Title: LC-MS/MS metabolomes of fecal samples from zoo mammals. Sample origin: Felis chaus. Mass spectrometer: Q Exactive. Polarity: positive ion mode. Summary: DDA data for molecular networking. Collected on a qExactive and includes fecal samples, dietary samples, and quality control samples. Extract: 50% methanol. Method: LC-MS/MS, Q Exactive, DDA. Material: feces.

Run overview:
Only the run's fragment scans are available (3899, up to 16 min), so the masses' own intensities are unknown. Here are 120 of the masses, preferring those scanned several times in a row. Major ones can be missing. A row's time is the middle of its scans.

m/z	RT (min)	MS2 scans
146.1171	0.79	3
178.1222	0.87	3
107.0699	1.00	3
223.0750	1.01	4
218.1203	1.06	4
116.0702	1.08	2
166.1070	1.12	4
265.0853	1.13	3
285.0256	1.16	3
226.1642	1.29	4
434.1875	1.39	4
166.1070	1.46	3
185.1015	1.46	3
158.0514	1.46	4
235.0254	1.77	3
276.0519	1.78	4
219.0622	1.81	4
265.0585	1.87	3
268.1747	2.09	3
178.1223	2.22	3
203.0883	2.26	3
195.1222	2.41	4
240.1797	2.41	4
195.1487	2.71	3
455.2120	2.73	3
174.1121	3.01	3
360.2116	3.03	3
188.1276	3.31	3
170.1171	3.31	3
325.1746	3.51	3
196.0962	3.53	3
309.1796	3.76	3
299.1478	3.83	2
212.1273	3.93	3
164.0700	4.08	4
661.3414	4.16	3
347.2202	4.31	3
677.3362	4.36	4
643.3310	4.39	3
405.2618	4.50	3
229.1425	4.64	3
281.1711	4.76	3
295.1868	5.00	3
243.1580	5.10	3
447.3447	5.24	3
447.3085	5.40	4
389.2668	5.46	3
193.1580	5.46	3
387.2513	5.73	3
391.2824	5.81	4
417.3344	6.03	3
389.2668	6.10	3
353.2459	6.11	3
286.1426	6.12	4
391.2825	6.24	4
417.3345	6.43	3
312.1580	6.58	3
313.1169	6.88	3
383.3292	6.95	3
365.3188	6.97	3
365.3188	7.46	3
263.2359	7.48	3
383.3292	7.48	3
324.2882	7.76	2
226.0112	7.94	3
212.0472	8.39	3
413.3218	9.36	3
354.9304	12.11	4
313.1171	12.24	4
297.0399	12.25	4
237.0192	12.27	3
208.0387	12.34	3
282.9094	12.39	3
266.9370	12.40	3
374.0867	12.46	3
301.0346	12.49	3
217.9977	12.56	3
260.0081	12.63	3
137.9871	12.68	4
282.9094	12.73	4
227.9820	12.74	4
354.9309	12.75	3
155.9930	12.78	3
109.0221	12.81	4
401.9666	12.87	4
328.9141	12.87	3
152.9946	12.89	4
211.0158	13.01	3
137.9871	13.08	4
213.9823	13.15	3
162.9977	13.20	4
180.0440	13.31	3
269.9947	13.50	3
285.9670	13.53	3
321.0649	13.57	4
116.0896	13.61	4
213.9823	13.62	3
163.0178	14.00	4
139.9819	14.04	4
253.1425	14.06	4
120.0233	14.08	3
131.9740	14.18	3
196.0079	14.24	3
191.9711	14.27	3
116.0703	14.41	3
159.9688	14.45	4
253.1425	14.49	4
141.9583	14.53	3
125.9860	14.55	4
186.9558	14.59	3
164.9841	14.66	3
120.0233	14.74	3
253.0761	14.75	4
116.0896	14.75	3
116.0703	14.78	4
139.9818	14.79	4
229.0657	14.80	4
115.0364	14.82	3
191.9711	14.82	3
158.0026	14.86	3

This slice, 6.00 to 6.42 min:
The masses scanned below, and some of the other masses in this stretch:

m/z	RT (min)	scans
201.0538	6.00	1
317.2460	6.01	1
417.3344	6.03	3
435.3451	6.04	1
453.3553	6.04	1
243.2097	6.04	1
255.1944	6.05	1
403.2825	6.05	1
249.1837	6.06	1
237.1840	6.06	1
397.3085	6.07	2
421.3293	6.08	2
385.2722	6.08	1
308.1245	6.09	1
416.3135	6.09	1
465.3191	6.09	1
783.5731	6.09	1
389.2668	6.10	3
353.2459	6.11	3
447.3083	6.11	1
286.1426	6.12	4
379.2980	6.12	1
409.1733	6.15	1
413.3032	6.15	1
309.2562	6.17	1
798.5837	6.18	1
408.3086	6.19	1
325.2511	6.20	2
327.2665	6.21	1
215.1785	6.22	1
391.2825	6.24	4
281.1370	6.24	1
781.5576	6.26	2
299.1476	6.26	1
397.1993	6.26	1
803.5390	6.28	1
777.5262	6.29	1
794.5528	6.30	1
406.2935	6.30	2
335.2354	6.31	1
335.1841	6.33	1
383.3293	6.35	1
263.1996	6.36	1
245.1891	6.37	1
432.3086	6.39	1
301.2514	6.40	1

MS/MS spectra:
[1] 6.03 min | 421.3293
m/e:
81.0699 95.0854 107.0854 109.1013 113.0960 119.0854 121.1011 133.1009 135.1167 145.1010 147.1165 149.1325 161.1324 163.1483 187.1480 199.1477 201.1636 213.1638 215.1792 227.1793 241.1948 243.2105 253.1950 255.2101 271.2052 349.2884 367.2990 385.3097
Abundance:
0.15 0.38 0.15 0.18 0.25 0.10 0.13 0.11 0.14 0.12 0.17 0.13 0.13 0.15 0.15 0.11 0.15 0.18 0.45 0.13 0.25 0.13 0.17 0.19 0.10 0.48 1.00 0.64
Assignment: Ion formula C26H45O4+; adduct and structure open. (p = 1.00).
Fragment ions:
- m/z 81.0699 C6H9+
- m/z 95.0854 C7H11+
- m/z 107.0854 C8H11+
- m/z 109.1013 C8H13+
- m/z 113.0960 C7H13O+
- m/z 119.0854 C9H11+
- m/z 121.1011 C9H13+
- m/z 133.1009 C10H13+
- m/z 135.1167 C10H15+
- m/z 145.1010 C11H13+
- m/z 147.1165 C11H15+
- m/z 149.1325 C11H17+
- m/z 161.1324 C12H17+
- m/z 163.1483 C12H19+
- m/z 187.1480 C14H19+
- m/z 199.1477 C15H19+
- m/z 201.1636 C15H21+
- m/z 213.1638 C16H21+
- m/z 215.1792 C16H23+
- m/z 227.1793 C17H23+
- m/z 243.2105 C18H27+
- m/z 349.2884 C26H37+
- m/z 367.2990 C26H39O+ (3 H2O lost)
- m/z 385.3097 C26H41O2+ (2 H2O lost)

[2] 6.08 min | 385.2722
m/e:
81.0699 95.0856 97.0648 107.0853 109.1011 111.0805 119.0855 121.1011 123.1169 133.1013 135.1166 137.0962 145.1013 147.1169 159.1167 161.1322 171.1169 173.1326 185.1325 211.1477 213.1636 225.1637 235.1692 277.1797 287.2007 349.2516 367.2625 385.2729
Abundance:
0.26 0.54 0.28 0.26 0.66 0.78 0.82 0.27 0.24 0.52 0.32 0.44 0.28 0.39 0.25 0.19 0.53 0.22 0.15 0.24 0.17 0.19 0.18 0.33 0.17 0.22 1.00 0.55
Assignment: Ion formula C25H37O3+; adduct and structure open. (p = 0.99).
Fragment ions:
- m/z 81.0699 C6H9+
- m/z 95.0856 C7H11+
- m/z 97.0648 C6H9O+
- m/z 107.0853 C8H11+
- m/z 109.1011 C8H13+
- m/z 111.0805 C7H11O+
- m/z 119.0855 C9H11+
- m/z 121.1011 C9H13+
- m/z 123.1169 C9H15+
- m/z 133.1013 C10H13+
- m/z 135.1166 C10H15+
- m/z 137.0962 C9H13O+
- m/z 145.1013 C11H13+
- m/z 147.1169 C11H15+
- m/z 159.1167 C12H15+
- m/z 161.1322 C12H17+
- m/z 171.1169 C13H15+
- m/z 173.1326 C13H17+
- m/z 185.1325 C14H17+
- m/z 211.1477 C16H19+
- m/z 213.1636 C16H21+
- m/z 225.1637 C17H21+
- m/z 235.1692 C15H23O2+
- m/z 277.1797 C17H25O3+
- m/z 287.2007 C19H27O2+ (C6H10O lost)
- m/z 349.2516 C25H33O+ (2 H2O lost)
- m/z 367.2625 C25H35O2+ (H2O lost)
- m/z 385.2729 precursor

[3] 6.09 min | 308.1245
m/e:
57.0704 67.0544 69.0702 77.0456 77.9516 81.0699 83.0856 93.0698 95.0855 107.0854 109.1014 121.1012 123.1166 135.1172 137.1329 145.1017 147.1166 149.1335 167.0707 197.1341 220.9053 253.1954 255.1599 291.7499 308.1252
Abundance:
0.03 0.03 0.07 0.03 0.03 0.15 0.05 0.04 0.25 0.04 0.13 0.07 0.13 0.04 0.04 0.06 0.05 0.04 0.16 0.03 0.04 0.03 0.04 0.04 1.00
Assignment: [M+Na]+ of C17H19NO3, probably Piperine, O=C(C=CC=Cc1ccc2c(c1)OCO2)N1CCCCC1. This ion alone may not settle the call. (p = 0.86).
Fragment ions:
- m/z 57.0704 C4H9+
- m/z 67.0544 C5H7+
- m/z 69.0702 C5H9+
- m/z 81.0699 C6H9+
- m/z 83.0856 C6H11+
- m/z 93.0698 C7H9+
- m/z 95.0855 C7H11+
- m/z 107.0854 C8H11+
- m/z 109.1014 C8H13+
- m/z 121.1012 C9H13+
- m/z 123.1166 C9H15+
- m/z 135.1172 C10H15+
- m/z 145.1017 C11H13+
- m/z 147.1166 C11H15+
- m/z 167.0707 C9H11O3+
- m/z 308.1252 precursor

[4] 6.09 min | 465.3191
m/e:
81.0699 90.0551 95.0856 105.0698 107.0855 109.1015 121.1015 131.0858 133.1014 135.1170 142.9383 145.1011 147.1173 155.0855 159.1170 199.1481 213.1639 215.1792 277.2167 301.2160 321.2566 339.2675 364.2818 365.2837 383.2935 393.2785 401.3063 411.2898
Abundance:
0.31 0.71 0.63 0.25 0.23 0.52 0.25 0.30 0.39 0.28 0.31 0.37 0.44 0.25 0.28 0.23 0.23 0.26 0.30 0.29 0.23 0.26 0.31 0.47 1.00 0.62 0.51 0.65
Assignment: Ion formula C27H45O6+; adduct and structure open. (p = 0.99).
Fragment ions:
- m/z 81.0699 C6H9+
- m/z 95.0856 C7H11+
- m/z 105.0698 C8H9+
- m/z 107.0855 C8H11+
- m/z 109.1015 C8H13+
- m/z 121.1015 C9H13+
- m/z 131.0858 C10H11+
- m/z 133.1014 C10H13+
- m/z 135.1170 C10H15+
- m/z 145.1011 C11H13+
- m/z 147.1173 C11H15+
- m/z 155.0855 C12H11+
- m/z 159.1170 C12H15+
- m/z 199.1481 C15H19+
- m/z 213.1639 C16H21+
- m/z 215.1792 C16H23+
- m/z 277.2167 C18H29O2+
- m/z 301.2160 C20H29O2+
- m/z 321.2566 C24H33+
- m/z 339.2675 C24H35O+
- m/z 365.2837 C26H37O+
- m/z 383.2935 C26H39O2+
- m/z 393.2785 C27H37O2+
- m/z 411.2898 C27H39O3+ (3 H2O lost)

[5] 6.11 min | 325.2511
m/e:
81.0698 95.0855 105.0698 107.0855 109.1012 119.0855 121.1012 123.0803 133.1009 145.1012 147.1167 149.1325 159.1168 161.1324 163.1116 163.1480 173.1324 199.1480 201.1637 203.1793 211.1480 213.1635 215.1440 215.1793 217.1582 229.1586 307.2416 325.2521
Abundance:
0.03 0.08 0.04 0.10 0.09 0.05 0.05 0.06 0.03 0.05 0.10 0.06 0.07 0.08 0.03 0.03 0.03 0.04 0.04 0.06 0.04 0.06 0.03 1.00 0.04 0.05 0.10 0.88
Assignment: Ion formula C23H33O+; adduct and structure open. (p = 0.99).
Fragment ions:
- m/z 95.0855 C7H11+
- m/z 107.0855 C8H11+
- m/z 109.1012 C8H13+
- m/z 119.0855 C9H11+
- m/z 121.1012 C9H13+
- m/z 123.0803 C8H11O+
- m/z 145.1012 C11H13+
- m/z 147.1167 C11H15+
- m/z 149.1325 C11H17+
- m/z 159.1168 C12H15+
- m/z 161.1324 C12H17+
- m/z 199.1480 C15H19+
- m/z 203.1793 C15H23+
- m/z 211.1480 C16H19+
- m/z 213.1635 C16H21+
- m/z 215.1793 C16H23+
- m/z 229.1586 C16H21O+ (C7H12 lost)
- m/z 307.2416 C23H31+ (H2O lost)
- m/z 325.2521 precursor

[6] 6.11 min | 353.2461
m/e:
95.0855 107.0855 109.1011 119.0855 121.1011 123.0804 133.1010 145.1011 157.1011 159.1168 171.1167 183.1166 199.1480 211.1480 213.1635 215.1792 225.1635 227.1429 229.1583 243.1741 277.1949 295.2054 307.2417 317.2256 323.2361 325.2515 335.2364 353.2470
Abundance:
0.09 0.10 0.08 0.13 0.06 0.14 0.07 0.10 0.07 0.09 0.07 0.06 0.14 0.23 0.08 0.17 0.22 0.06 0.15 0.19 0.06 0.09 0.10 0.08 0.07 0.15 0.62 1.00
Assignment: Ion formula C24H33O2+; adduct and structure open. May be an in-source fragment. (p = 1.00).
Fragment ions:
- m/z 95.0855 C7H11+
- m/z 107.0855 C8H11+
- m/z 109.1011 C8H13+
- m/z 119.0855 C9H11+
- m/z 121.1011 C9H13+
- m/z 123.0804 C8H11O+
- m/z 133.1010 C10H13+
- m/z 145.1011 C11H13+
- m/z 157.1011 C12H13+
- m/z 159.1168 C12H15+
- m/z 171.1167 C13H15+
- m/z 183.1166 C14H15+
- m/z 199.1480 C15H19+
- m/z 211.1480 C16H19+
- m/z 213.1635 C16H21+
- m/z 215.1792 C16H23+
- m/z 225.1635 C17H21+
- m/z 227.1429 C16H19O+
- m/z 229.1583 C16H21O+
- m/z 243.1741 C17H23O+
- m/z 277.1949 C21H25+ (C3H8O2 lost)
- m/z 295.2054 C21H27O+ (C3H6O lost)
- m/z 307.2417 C23H31+ (CH2O2 lost)
- m/z 317.2256 C24H29+ (2 H2O lost)
- m/z 323.2361 C23H31O+ (CH2O lost)
- m/z 325.2515 C23H33O+ (CO lost)
- m/z 335.2364 C24H31O+ (H2O lost)
- m/z 353.2470 precursor

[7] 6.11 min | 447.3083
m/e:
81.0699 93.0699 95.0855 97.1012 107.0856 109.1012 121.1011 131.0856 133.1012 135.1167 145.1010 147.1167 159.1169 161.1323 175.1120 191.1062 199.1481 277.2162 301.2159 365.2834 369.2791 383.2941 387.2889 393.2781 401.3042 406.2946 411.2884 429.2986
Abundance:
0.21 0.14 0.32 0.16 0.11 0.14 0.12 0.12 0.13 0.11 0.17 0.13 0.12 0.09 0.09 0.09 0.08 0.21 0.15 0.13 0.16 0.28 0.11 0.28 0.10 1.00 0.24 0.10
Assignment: Ion formula probably C27H43O5+. (p = 0.87).
Fragment ions:
- m/z 81.0699 C6H9+
- m/z 93.0699 C7H9+
- m/z 95.0855 C7H11+
- m/z 97.1012 C7H13+
- m/z 107.0856 C8H11+
- m/z 109.1012 C8H13+
- m/z 121.1011 C9H13+
- m/z 131.0856 C10H11+
- m/z 133.1012 C10H13+
- m/z 135.1167 C10H15+
- m/z 145.1010 C11H13+
- m/z 147.1167 C11H15+
- m/z 159.1169 C12H15+
- m/z 161.1323 C12H17+
- m/z 175.1120 C12H15O+
- m/z 191.1062 C12H15O2+
- m/z 199.1481 C15H19+
- m/z 277.2162 C18H29O2+
- m/z 301.2159 C20H29O2+
- m/z 365.2834 C26H37O+
- m/z 369.2791 C25H37O2+ (C2H6O3 lost)
- m/z 383.2941 C26H39O2+ (CH2O2 + H2O lost)
- m/z 387.2889 C25H39O3+ (C2H4O2 lost)
- m/z 393.2781 C27H37O2+ (3 H2O lost)
- m/z 401.3042 C26H41O3+ (CH2O2 lost)
- m/z 411.2884 C27H39O3+ (2 H2O lost)
- m/z 429.2986 C27H41O4+ (H2O lost)

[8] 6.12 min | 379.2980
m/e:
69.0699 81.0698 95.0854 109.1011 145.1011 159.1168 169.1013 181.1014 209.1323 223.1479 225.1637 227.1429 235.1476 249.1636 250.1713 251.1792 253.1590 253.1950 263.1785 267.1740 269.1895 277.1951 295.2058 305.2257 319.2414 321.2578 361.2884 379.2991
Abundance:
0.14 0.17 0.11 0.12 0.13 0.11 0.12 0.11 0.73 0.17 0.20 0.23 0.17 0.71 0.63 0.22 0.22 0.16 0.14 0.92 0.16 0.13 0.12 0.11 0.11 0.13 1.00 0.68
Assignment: Ion formula C27H39O+; adduct and structure open. (p = 0.98). Class: Steroids and steroid derivatives.
Fragment ions:
- m/z 69.0699 C5H9+
- m/z 81.0698 C6H9+
- m/z 95.0854 C7H11+
- m/z 109.1011 C8H13+
- m/z 145.1011 C11H13+
- m/z 159.1168 C12H15+
- m/z 169.1013 C13H13+
- m/z 181.1014 C14H13+
- m/z 209.1323 C16H17+
- m/z 223.1479 C17H19+
- m/z 225.1637 C17H21+
- m/z 227.1429 C16H19O+
- m/z 235.1476 C18H19+
- m/z 249.1636 C19H21+
- m/z 250.1713 C19H22+•
- m/z 251.1792 C19H23+
- m/z 253.1590 C18H21O+
- m/z 253.1950 C19H25+
- m/z 263.1785 C20H23+
- m/z 267.1740 C19H23O+
- m/z 269.1895 C19H25O+
- m/z 277.1951 C21H25+
- m/z 295.2058 C21H27O+ (C6H12 lost)
- m/z 305.2257 C23H29+ (C4H10O lost)
- m/z 319.2414 C24H31+ (C3H8O lost)
- m/z 321.2578 C24H33+ (C3H6O lost)
- m/z 361.2884 C27H37+ (H2O lost)
- m/z 379.2991 precursor

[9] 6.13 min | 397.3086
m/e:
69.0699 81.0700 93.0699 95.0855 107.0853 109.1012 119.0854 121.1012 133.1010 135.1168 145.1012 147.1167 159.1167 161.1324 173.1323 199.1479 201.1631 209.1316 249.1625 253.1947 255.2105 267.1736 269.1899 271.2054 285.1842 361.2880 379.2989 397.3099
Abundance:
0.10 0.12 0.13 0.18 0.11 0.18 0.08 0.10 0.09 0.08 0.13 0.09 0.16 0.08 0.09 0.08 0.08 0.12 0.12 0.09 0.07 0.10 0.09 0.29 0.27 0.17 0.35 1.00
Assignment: Ion formula C27H41O2+; adduct and structure open. (p = 1.00).
Fragment ions:
- m/z 69.0699 C5H9+
- m/z 81.0700 C6H9+
- m/z 93.0699 C7H9+
- m/z 95.0855 C7H11+
- m/z 107.0853 C8H11+
- m/z 109.1012 C8H13+
- m/z 119.0854 C9H11+
- m/z 121.1012 C9H13+
- m/z 133.1010 C10H13+
- m/z 135.1168 C10H15+
- m/z 145.1012 C11H13+
- m/z 147.1167 C11H15+
- m/z 159.1167 C12H15+
- m/z 161.1324 C12H17+
- m/z 173.1323 C13H17+
- m/z 199.1479 C15H19+
- m/z 201.1631 C15H21+
- m/z 209.1316 C16H17+
- m/z 253.1947 C19H25+
- m/z 255.2105 C19H27+
- m/z 267.1736 C19H23O+
- m/z 269.1899 C19H25O+
- m/z 271.2054 C19H27O+
- m/z 285.1842 C19H25O2+
- m/z 361.2880 C27H37+ (2 H2O lost)
- m/z 379.2989 C27H39O+ (H2O lost)
- m/z 397.3099 precursor

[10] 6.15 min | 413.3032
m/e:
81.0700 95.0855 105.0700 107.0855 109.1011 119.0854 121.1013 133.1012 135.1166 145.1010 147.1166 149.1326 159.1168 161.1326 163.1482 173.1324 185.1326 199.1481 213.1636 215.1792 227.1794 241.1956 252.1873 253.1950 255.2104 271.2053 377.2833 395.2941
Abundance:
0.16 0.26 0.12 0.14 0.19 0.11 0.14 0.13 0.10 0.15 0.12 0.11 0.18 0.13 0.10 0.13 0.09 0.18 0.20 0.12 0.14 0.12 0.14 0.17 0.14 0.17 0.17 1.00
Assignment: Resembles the [M+H-2H2O]+ spectrum of Latimerol (CC(CCCC(CO)CO)C1CCC2C3C(O)CC4CC(O)CCC4(C)C3CC(O)C12C, m/z 417.3363); the precursor differs by -H4. Ion formula C27H41O3+. The link is tentative.
Fragment ions:
- m/z 95.0855 C7H11+
- m/z 105.0700 C8H9+
- m/z 107.0855 C8H11+
- m/z 109.1011 C8H13+
- m/z 119.0854 C9H11+
- m/z 121.1013 C9H13+
- m/z 133.1012 C10H13+
- m/z 135.1166 C10H15+
- m/z 145.1010 C11H13+
- m/z 147.1166 C11H15+
- m/z 149.1326 C11H17+
- m/z 159.1168 C12H15+
- m/z 161.1326 C12H17+
- m/z 163.1482 C12H19+
- m/z 173.1324 C13H17+
- m/z 185.1326 C14H17+
- m/z 199.1481 C15H19+
- m/z 213.1636 C16H21+
- m/z 215.1792 C16H23+
- m/z 227.1794 C17H23+
- m/z 241.1956 C18H25+
- m/z 253.1950 C19H25+
- m/z 255.2104 C19H27+
- m/z 377.2833 C27H37O+ (2 H2O lost)
- m/z 395.2941 C27H39O2+ (H2O lost)

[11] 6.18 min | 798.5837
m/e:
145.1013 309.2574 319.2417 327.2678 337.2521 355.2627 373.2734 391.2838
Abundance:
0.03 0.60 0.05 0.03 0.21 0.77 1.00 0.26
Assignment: [2M+NH4]+ of C24H38O4; probably 12-Ketolithocholic acid, CC(CCC(=O)O)C1CCC2C3CCC4CC(O)CCC4(C)C3CC(=O)C12C or a near isomer. (p = 0.77). Class: Steroids and steroid derivatives. This ion alone may not settle the call.
Fragment ions:
- m/z 309.2574 C23H33+
- m/z 319.2417 C24H31+
- m/z 337.2521 C24H33O+
- m/z 355.2627 C24H35O2+
- m/z 373.2734 C24H37O3+
- m/z 391.2838 C24H39O4+

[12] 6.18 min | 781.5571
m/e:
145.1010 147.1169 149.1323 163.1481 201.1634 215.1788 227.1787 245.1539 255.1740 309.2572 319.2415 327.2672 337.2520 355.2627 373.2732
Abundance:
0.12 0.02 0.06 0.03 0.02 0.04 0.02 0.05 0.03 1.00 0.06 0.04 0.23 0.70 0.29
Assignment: Elutes with scan 11, and together they fit one molecule, C24H38O4, as [2M+NH4]+ there and [2M+H]+ here. That would make the ion C48H77O8+.
Fragment ions:
- m/z 145.1010 C11H13+
- m/z 149.1323 C11H17+
- m/z 215.1788 C16H23+
- m/z 245.1539 C16H21O2+
- m/z 309.2572 C23H33+
- m/z 319.2415 C24H31+
- m/z 327.2672 C23H35O+
- m/z 337.2520 C24H33O+
- m/z 355.2627 C24H35O2+
- m/z 373.2732 C24H37O3+

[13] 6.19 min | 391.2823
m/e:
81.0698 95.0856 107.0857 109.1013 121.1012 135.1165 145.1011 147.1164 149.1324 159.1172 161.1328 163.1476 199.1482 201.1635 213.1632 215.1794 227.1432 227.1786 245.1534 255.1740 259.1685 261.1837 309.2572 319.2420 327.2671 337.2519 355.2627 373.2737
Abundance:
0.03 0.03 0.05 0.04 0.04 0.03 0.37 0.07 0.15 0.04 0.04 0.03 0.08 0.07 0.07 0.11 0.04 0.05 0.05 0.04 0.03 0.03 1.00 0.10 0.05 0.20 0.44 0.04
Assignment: Comes out with scan 11, and the two masses fit one molecule, C24H38O4, as [2M+NH4]+ there and [M+H]+ here. Neutral formula C24H38O4 ([M+H]+); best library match 12-Ketolithocholic acid, SMILES C12(C)CCC(O)CC1CCC1C2CC(=O)C2(C)C(C(C)CCC(=O)O)CCC12.
Fragment ions:
- m/z 81.0698 C6H9+
- m/z 95.0856 C7H11+
- m/z 107.0857 C8H11+
- m/z 109.1013 C8H13+
- m/z 121.1012 C9H13+
- m/z 135.1165 C10H15+
- m/z 145.1011 C11H13+
- m/z 147.1164 C11H15+
- m/z 149.1324 C11H17+
- m/z 159.1172 C12H15+
- m/z 161.1328 C12H17+
- m/z 163.1476 C12H19+
- m/z 199.1482 C15H19+
- m/z 201.1635 C15H21+
- m/z 213.1632 C16H21+
- m/z 215.1794 C16H23+
- m/z 227.1786 C17H23+
- m/z 245.1534 C16H21O2+
- m/z 259.1685 C17H23O2+
- m/z 309.2572 C23H33+
- m/z 319.2420 C24H31+
- m/z 327.2671 C23H35O+ (CH2O2 + H2O lost)
- m/z 337.2519 C24H33O+ (3 H2O lost)
- m/z 355.2627 C24H35O2+ (2 H2O lost)
- m/z 373.2737 C24H37O3+ (H2O lost)

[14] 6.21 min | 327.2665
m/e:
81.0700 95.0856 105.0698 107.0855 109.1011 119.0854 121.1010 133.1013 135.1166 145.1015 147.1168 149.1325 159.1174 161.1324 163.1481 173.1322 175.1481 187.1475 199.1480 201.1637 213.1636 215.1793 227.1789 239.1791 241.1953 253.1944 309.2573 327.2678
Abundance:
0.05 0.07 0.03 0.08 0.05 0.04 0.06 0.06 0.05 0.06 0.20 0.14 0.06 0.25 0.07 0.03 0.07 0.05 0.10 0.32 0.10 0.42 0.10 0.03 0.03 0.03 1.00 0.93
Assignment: Ion formula C23H35O+; adduct and structure open. May be an in-source fragment. (p = 0.98).
Fragment ions:
- m/z 81.0700 C6H9+
- m/z 95.0856 C7H11+
- m/z 107.0855 C8H11+
- m/z 109.1011 C8H13+
- m/z 119.0854 C9H11+
- m/z 121.1010 C9H13+
- m/z 133.1013 C10H13+
- m/z 135.1166 C10H15+
- m/z 145.1015 C11H13+
- m/z 147.1168 C11H15+
- m/z 149.1325 C11H17+
- m/z 159.1174 C12H15+
- m/z 161.1324 C12H17+
- m/z 163.1481 C12H19+
- m/z 175.1481 C13H19+
- m/z 187.1475 C14H19+
- m/z 199.1480 C15H19+
- m/z 201.1637 C15H21+
- m/z 213.1636 C16H21+
- m/z 215.1793 C16H23+
- m/z 227.1789 C17H23+
- m/z 309.2573 C23H33+ (H2O lost)
- m/z 327.2678 precursor

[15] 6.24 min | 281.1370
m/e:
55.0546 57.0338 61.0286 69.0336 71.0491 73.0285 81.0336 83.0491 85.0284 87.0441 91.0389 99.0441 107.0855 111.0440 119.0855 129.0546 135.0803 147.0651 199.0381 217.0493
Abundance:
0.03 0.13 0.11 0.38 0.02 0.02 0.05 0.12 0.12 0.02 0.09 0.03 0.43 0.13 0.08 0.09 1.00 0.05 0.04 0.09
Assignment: Ion formula C15H21O5+; adduct and structure open. (p = 1.00).
Possible structures for C15H22O6 [M+H-H2O]+ (probability):
- Cc1ccc(C2OC(CO)C(O)C(C(O)CO)O2)cc1C: 0.27
- Cc1ccc(C2OCC(O)C(C(O)C(O)CO)O2)cc1C: 0.09
- Cc1ccc(C2OCC(O)C(C(O)C(O)CO)O2)c(C)c1: 0.07
- other: 0.57
Fragment ions:
- m/z 57.0338 C3H5O+
- m/z 61.0286 C2H5O2+
- m/z 69.0336 C4H5O+
- m/z 81.0336 C5H5O+
- m/z 83.0491 C5H7O+
- m/z 85.0284 C4H5O2+
- m/z 91.0389 C3H7O3+
- m/z 107.0855 C8H11+
- m/z 111.0440 C6H7O2+
- m/z 119.0855 C9H11+
- m/z 129.0546 C6H9O3+
- m/z 135.0803 C9H11O+
- m/z 147.0651 C6H11O4+

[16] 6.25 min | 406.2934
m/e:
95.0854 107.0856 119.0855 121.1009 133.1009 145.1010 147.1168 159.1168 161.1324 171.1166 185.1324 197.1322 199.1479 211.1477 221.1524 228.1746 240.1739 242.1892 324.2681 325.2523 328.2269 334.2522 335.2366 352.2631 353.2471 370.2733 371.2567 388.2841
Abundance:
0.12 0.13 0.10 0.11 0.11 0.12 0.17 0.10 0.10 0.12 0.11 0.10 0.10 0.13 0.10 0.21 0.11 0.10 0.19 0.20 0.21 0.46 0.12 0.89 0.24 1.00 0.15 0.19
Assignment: Likely formula C24H39NO4 ([M+H]+, ion C24H40NO4+). (p = 0.70).
Possible structures for C24H39NO4 [M+H]+ (probability):
- CC(CCC(=O)O)C1CCC2C3C(=NO)CC4CC(O)CCC4(C)C3CCC12C: 0.17
- CC(CCC(=O)O)C1CCC2C3CCC4CC(O)CCC4(C)C3CC(=O)NC12C: 0.07
- CC(CCC(=O)O)C1CCC2C3CCC4CC(O)CCC4(C)C3CC(=NO)C12C (in silico): 0.03
- other: 0.73
Fragment ions:
- m/z 95.0854 C7H11+
- m/z 107.0856 C8H11+
- m/z 119.0855 C9H11+
- m/z 121.1009 C9H13+
- m/z 133.1009 C10H13+
- m/z 145.1010 C11H13+
- m/z 147.1168 C11H15+
- m/z 159.1168 C12H15+
- m/z 161.1324 C12H17+
- m/z 171.1166 C13H15+
- m/z 185.1324 C14H17+
- m/z 197.1322 C15H17+
- m/z 199.1479 C15H19+
- m/z 211.1477 C16H19+
- m/z 228.1746 C16H22N+
- m/z 324.2681 C23H34N+
- m/z 325.2523 C23H33O+
- m/z 328.2269 C21H30NO2+
- m/z 334.2522 C24H32N+
- m/z 335.2366 C24H31O+
- m/z 352.2631 C24H34NO+ (3 H2O lost)
- m/z 353.2471 C24H33O2+ (2 H2O + NH3 lost)
- m/z 370.2733 C24H36NO2+ (2 H2O lost)
- m/z 371.2567 C24H35O3+ (H2O + NH3 lost)
- m/z 388.2841 C24H38NO3+ (H2O lost)

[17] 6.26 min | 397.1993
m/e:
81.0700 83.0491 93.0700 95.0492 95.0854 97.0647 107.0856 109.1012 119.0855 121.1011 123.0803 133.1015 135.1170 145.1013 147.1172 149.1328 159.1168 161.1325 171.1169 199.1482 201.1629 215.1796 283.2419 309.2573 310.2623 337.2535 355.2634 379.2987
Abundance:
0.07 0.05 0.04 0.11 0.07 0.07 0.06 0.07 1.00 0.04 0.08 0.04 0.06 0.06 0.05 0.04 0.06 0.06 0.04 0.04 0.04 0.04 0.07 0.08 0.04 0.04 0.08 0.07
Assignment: Ion formula probably C24H29O5+. (p = 0.66).
Fragment ions:
- m/z 81.0700 C6H9+
- m/z 83.0491 C5H7O+
- m/z 95.0492 C6H7O+
- m/z 95.0854 C7H11+
- m/z 97.0647 C6H9O+
- m/z 107.0856 C8H11+
- m/z 109.1012 C8H13+
- m/z 119.0855 C9H11+
- m/z 121.1011 C9H13+
- m/z 123.0803 C8H11O+
- m/z 133.1015 C10H13+
- m/z 135.1170 C10H15+
- m/z 145.1013 C11H13+
- m/z 147.1172 C11H15+
- m/z 159.1168 C12H15+
- m/z 161.1325 C12H17+
- m/z 199.1482 C15H19+
- m/z 201.1629 C15H21+
- m/z 215.1796 C16H23+

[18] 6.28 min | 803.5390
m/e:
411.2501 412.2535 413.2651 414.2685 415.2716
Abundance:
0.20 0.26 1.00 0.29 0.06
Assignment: Ion formula C48H76NaO8+; adduct and structure open. (p = 1.00).
Fragment ions:
- m/z 411.2501 C24H36NaO4+
- m/z 413.2651 C24H38NaO4+

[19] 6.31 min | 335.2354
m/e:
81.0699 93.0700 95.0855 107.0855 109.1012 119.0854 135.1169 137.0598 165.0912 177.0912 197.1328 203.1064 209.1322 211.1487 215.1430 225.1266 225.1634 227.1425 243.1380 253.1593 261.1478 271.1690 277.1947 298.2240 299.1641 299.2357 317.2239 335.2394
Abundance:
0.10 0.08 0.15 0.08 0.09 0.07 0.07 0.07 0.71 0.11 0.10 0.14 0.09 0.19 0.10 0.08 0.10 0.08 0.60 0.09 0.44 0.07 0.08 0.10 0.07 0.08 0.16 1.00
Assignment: Fragments with one fitting formula: 135.1169 C10H15+, 119.0854 C9H11+, 109.1012 C8H13+, 107.0855 C8H11+, 95.0855 C7H11+, 93.0700 C7H9+, 81.0699 C6H9+.

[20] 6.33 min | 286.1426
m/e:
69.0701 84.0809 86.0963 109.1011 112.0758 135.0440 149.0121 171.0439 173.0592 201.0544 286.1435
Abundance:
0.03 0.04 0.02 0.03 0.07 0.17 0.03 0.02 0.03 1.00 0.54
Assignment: This mass peaks at the same time as that of scan 3, and the two masses fit one molecule, C17H19NO3, as [M+Na]+ there and [M+H]+ here. Putatively Piperine (C17H19NO3, [M+H]+): O=C(C=CC=Cc1ccc2c(c1)OCO2)N1CCCCC1.
Fragment ions:
- m/z 69.0701 C5H9+
- m/z 84.0809 C5H10N+ tetrahydropyridinium (piperidine type)
- m/z 86.0963 C5H12N+ (*N1CCCCC1)
- m/z 112.0758 C6H10NO+ (*C(=O)N1CCCCC1)
- m/z 135.0440 C8H7O2+
- m/z 171.0439 C11H7O2+
- m/z 173.0592 C11H9O2+ (*C=CC=Cc1ccc2c(c1)OCO2)
- m/z 201.0544 C12H9O3+ (*C(=O)C=CC=Cc1ccc2c(c1)OCO2)
- m/z 286.1435 precursor

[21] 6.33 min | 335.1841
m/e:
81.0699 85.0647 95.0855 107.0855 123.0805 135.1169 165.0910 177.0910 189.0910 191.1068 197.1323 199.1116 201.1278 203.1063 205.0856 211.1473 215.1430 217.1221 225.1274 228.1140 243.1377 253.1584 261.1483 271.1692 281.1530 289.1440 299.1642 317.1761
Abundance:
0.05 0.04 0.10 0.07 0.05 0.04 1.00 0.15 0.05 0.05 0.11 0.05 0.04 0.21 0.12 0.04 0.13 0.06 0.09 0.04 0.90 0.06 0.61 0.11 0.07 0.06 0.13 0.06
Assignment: Ion formula C19H27O5+; adduct and structure open. (p = 0.99).
Fragment ions:
- m/z 81.0699 C6H9+
- m/z 85.0647 C5H9O+
- m/z 95.0855 C7H11+
- m/z 107.0855 C8H11+
- m/z 123.0805 C8H11O+
- m/z 135.1169 C10H15+
- m/z 165.0910 C10H13O2+
- m/z 177.0910 C11H13O2+
- m/z 189.0910 C12H13O2+
- m/z 191.1068 C12H15O2+
- m/z 197.1323 C15H17+
- m/z 199.1116 C14H15O+
- m/z 201.1278 C14H17O+
- m/z 203.1063 C13H15O2+
- m/z 205.0856 C12H13O3+
- m/z 211.1473 C16H19+
- m/z 215.1430 C15H19O+
- m/z 217.1221 C14H17O2+
- m/z 225.1274 C16H17O+
- m/z 243.1377 C16H19O2+ (C3H8O3 lost)
- m/z 253.1584 C18H21O+
- m/z 261.1483 C16H21O3+ (C3H6O2 lost)
- m/z 271.1692 C18H23O2+ (CH2O2 + H2O lost)
- m/z 281.1530 C19H21O2+ (3 H2O lost)
- m/z 289.1440 C17H21O4+ (C2H6O lost)
- m/z 299.1642 C19H23O3+ (2 H2O lost)

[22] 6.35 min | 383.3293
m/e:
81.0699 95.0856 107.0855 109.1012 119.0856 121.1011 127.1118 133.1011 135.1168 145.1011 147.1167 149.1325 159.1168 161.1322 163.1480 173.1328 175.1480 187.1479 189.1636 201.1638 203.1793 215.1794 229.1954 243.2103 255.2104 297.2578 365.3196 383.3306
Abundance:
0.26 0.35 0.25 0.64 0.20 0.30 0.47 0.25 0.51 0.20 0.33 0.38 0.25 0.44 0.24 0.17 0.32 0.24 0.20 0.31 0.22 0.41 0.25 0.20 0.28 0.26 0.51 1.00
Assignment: Ion formula C27H43O+; adduct and structure open. (p = 1.00).
Possible structures for C27H44O2 [M+H-H2O]+ (probability):
- 24-oxocholesterol (LMST01010133), CC(C)C(=O)CCC(C)C1CCC2C3CC=C4CC(O)CCC4(C)C3CCC12C: 0.13
- other: 0.87
Fragment ions:
- m/z 81.0699 C6H9+
- m/z 95.0856 C7H11+
- m/z 107.0855 C8H11+
- m/z 109.1012 C8H13+
- m/z 119.0856 C9H11+
- m/z 121.1011 C9H13+
- m/z 127.1118 C8H15O+
- m/z 133.1011 C10H13+
- m/z 135.1168 C10H15+
- m/z 145.1011 C11H13+
- m/z 147.1167 C11H15+
- m/z 149.1325 C11H17+
- m/z 159.1168 C12H15+
- m/z 161.1322 C12H17+
- m/z 163.1480 C12H19+
- m/z 173.1328 C13H17+
- m/z 175.1480 C13H19+
- m/z 187.1479 C14H19+
- m/z 189.1636 C14H21+
- m/z 201.1638 C15H21+
- m/z 203.1793 C15H23+
- m/z 215.1794 C16H23+
- m/z 229.1954 C17H25+
- m/z 243.2103 C18H27+
- m/z 255.2104 C19H27+
- m/z 297.2578 C22H33+ (C5H10O lost)
- m/z 365.3196 C27H41+ (H2O lost)
- m/z 383.3306 precursor

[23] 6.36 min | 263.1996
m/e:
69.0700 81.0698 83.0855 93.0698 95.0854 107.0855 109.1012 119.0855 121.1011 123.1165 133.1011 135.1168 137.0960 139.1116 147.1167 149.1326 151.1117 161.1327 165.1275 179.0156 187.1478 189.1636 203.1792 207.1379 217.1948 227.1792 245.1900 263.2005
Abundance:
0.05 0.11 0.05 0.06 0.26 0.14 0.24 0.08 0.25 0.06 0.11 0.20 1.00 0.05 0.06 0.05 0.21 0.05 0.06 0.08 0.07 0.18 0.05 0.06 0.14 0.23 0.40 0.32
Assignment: Ion formula C17H27O2+; adduct and structure open. May be an in-source fragment. (p = 0.99).
Fragment ions:
- m/z 69.0700 C5H9+
- m/z 81.0698 C6H9+
- m/z 83.0855 C6H11+
- m/z 93.0698 C7H9+
- m/z 95.0854 C7H11+
- m/z 107.0855 C8H11+
- m/z 109.1012 C8H13+
- m/z 119.0855 C9H11+
- m/z 121.1011 C9H13+
- m/z 123.1165 C9H15+
- m/z 133.1011 C10H13+
- m/z 135.1168 C10H15+
- m/z 137.0960 C9H13O+
- m/z 139.1116 C9H15O+
- m/z 147.1167 C11H15+
- m/z 149.1326 C11H17+
- m/z 151.1117 C10H15O+
- m/z 161.1327 C12H17+
- m/z 165.1275 C11H17O+ (C6H10O lost)
- m/z 187.1478 C14H19+ (C3H8O2 lost)
- m/z 189.1636 C14H21+ (C3H6O2 lost)
- m/z 203.1792 C15H23+ (C2H4O2 lost)
- m/z 207.1379 C13H19O2+ (C4H8 lost)
- m/z 217.1948 C16H25+ (CH2O2 lost)
- m/z 227.1792 C17H23+ (2 H2O lost)
- m/z 245.1900 C17H25O+ (H2O lost)
- m/z 263.2005 precursor

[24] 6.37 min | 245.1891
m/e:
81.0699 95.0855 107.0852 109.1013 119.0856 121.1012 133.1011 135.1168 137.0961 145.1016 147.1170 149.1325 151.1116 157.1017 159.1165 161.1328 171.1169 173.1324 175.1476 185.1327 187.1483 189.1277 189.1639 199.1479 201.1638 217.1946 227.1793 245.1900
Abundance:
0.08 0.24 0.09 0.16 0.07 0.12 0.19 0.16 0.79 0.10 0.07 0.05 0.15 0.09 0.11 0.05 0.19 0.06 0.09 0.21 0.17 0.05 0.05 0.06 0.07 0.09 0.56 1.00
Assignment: Ion formula C17H25O+; adduct and structure open. (p = 0.99).
Fragment ions:
- m/z 81.0699 C6H9+
- m/z 95.0855 C7H11+
- m/z 107.0852 C8H11+
- m/z 109.1013 C8H13+
- m/z 119.0856 C9H11+
- m/z 121.1012 C9H13+
- m/z 133.1011 C10H13+
- m/z 135.1168 C10H15+
- m/z 137.0961 C9H13O+
- m/z 145.1016 C11H13+
- m/z 147.1170 C11H15+ (C6H10O lost)
- m/z 149.1325 C11H17+ (C6H8O lost)
- m/z 151.1116 C10H15O+ (C7H10 lost)
- m/z 157.1017 C12H13+ (C5H12O lost)
- m/z 159.1165 C12H15+ (C5H10O lost)
- m/z 161.1328 C12H17+ (C5H8O lost)
- m/z 171.1169 C13H15+ (C4H10O lost)
- m/z 173.1324 C13H17+ (C4H8O lost)
- m/z 175.1476 C13H19+ (C4H6O lost)
- m/z 185.1327 C14H17+ (C3H8O lost)
- m/z 187.1483 C14H19+ (C3H6O lost)
- m/z 189.1277 C13H17O+ (C4H8 lost)
- m/z 189.1639 C14H21+ (C3H4O lost)
- m/z 199.1479 C15H19+ (C2H6O lost)
- m/z 201.1638 C15H21+ (C2H4O lost)
- m/z 217.1946 C16H25+ (CO lost)
- m/z 227.1793 C17H23+ (H2O lost)
- m/z 245.1900 precursor

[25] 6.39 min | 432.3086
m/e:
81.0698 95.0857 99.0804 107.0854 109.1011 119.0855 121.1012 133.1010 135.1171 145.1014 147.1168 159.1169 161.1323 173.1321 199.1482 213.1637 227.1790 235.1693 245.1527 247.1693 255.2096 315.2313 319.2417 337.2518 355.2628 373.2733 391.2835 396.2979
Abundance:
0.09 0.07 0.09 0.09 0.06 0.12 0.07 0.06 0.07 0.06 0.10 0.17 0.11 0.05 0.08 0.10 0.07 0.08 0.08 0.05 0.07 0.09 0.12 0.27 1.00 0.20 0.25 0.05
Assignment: Ion formula probably C26H42NO4+. (p = 0.53).
Fragment ions:
- m/z 81.0698 C6H9+
- m/z 95.0857 C7H11+
- m/z 99.0804 C6H11O+
- m/z 107.0854 C8H11+
- m/z 109.1011 C8H13+
- m/z 119.0855 C9H11+
- m/z 121.1012 C9H13+
- m/z 133.1010 C10H13+
- m/z 135.1171 C10H15+
- m/z 145.1014 C11H13+
- m/z 147.1168 C11H15+
- m/z 159.1169 C12H15+
- m/z 161.1323 C12H17+
- m/z 173.1321 C13H17+
- m/z 199.1482 C15H19+
- m/z 213.1637 C16H21+
- m/z 227.1790 C17H23+
- m/z 235.1693 C15H23O2+
- m/z 245.1527 C16H21O2+
- m/z 247.1693 C16H23O2+
- m/z 255.2096 C19H27+
- m/z 315.2313 C21H31O2+
- m/z 319.2417 C24H31+
- m/z 337.2518 C24H33O+
- m/z 355.2628 C24H35O2+ (C2H7NO2 lost)
- m/z 373.2733 C24H37O3+ (C2H5NO lost)
- m/z 391.2835 C24H39O4+ (C2H3N lost)

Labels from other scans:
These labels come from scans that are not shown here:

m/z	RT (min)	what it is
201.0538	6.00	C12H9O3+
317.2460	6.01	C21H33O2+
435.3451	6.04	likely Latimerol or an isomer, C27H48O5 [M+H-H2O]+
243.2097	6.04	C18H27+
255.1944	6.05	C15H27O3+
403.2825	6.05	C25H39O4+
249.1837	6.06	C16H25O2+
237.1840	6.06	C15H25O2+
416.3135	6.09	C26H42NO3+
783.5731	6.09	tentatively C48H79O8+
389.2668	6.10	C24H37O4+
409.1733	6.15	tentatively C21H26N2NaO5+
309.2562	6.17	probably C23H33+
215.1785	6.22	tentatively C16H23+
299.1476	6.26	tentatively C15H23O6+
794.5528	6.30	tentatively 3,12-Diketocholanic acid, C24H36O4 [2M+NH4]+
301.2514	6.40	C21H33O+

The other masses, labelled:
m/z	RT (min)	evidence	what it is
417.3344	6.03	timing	probably [M+H-2H2O]+ of the molecule that gives 435.3451 (likely Latimerol or an isomer)
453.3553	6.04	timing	probably [M+H]+ of the molecule that gives 435.3451 (likely Latimerol or an isomer)
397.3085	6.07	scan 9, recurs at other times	C27H41O2+ (perhaps background, or a peak's tail)
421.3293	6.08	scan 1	C26H45O4+
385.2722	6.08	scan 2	C25H37O3+
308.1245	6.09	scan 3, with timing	probably [M+Na]+ of the molecule that gives 286.1426 (putatively Piperine)
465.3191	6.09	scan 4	C27H45O6+
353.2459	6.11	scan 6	C24H33O2+
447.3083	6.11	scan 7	tentatively C27H43O5+
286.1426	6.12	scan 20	putatively Piperine, C17H19NO3 [M+H]+
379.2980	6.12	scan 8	C27H39O+
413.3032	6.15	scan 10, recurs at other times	C27H41O3+ (perhaps background, or a peak's tail)
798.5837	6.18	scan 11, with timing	probably [2M+NH4]+ of the molecule that gives 391.2825 (putatively 12-Ketolithocholic acid)
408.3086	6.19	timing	probably [M+NH4]+ of the molecule that gives 391.2825 (putatively 12-Ketolithocholic acid)
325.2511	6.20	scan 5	C23H33O+
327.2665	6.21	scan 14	C23H35O+
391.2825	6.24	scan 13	putatively 12-Ketolithocholic acid, C24H38O4 [M+H]+
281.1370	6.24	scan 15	C15H21O5+
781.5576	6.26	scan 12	C48H77O8+
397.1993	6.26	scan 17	tentatively C24H29O5+
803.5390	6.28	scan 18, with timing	probably [2M+Na]+ of the molecule that gives 391.2825 (putatively 12-Ketolithocholic acid)
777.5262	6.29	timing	probably [2M+H]+ of the molecule that gives 794.5528 (tentatively 3,12-Diketocholanic acid)
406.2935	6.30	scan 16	probably C24H39NO4 [M+H]+
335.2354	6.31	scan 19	no label
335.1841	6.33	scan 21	C19H27O5+
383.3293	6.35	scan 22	C27H43O+
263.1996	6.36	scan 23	C17H27O2+
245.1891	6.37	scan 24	C17H25O+
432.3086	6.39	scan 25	tentatively C26H42NO4+

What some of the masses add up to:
- At 6.04 min, 3 masses probably come from one molecule, likely Latimerol or an isomer (C27H48O5): 435.3451 [M+H-H2O]+, 453.3553 [M+H]+ and 417.3344 [M+H-2H2O]+.
- At 6.12 min, 2 masses probably come from one molecule, putatively Piperine (C17H19NO3): 286.1426 [M+H]+ and 308.1245 [M+Na]+.
- At 6.24 min, 4 masses probably come from one molecule, putatively 12-Ketolithocholic acid (C24H38O4): 391.2825 [M+H]+, 408.3086 [M+NH4]+, 803.5390 [2M+Na]+ and 798.5837 [2M+NH4]+.
- At 6.30 min, 2 masses probably come from one molecule, tentatively 3,12-Diketocholanic acid (C24H36O4): 794.5528 [2M+NH4]+ and 777.5262 [2M+H]+.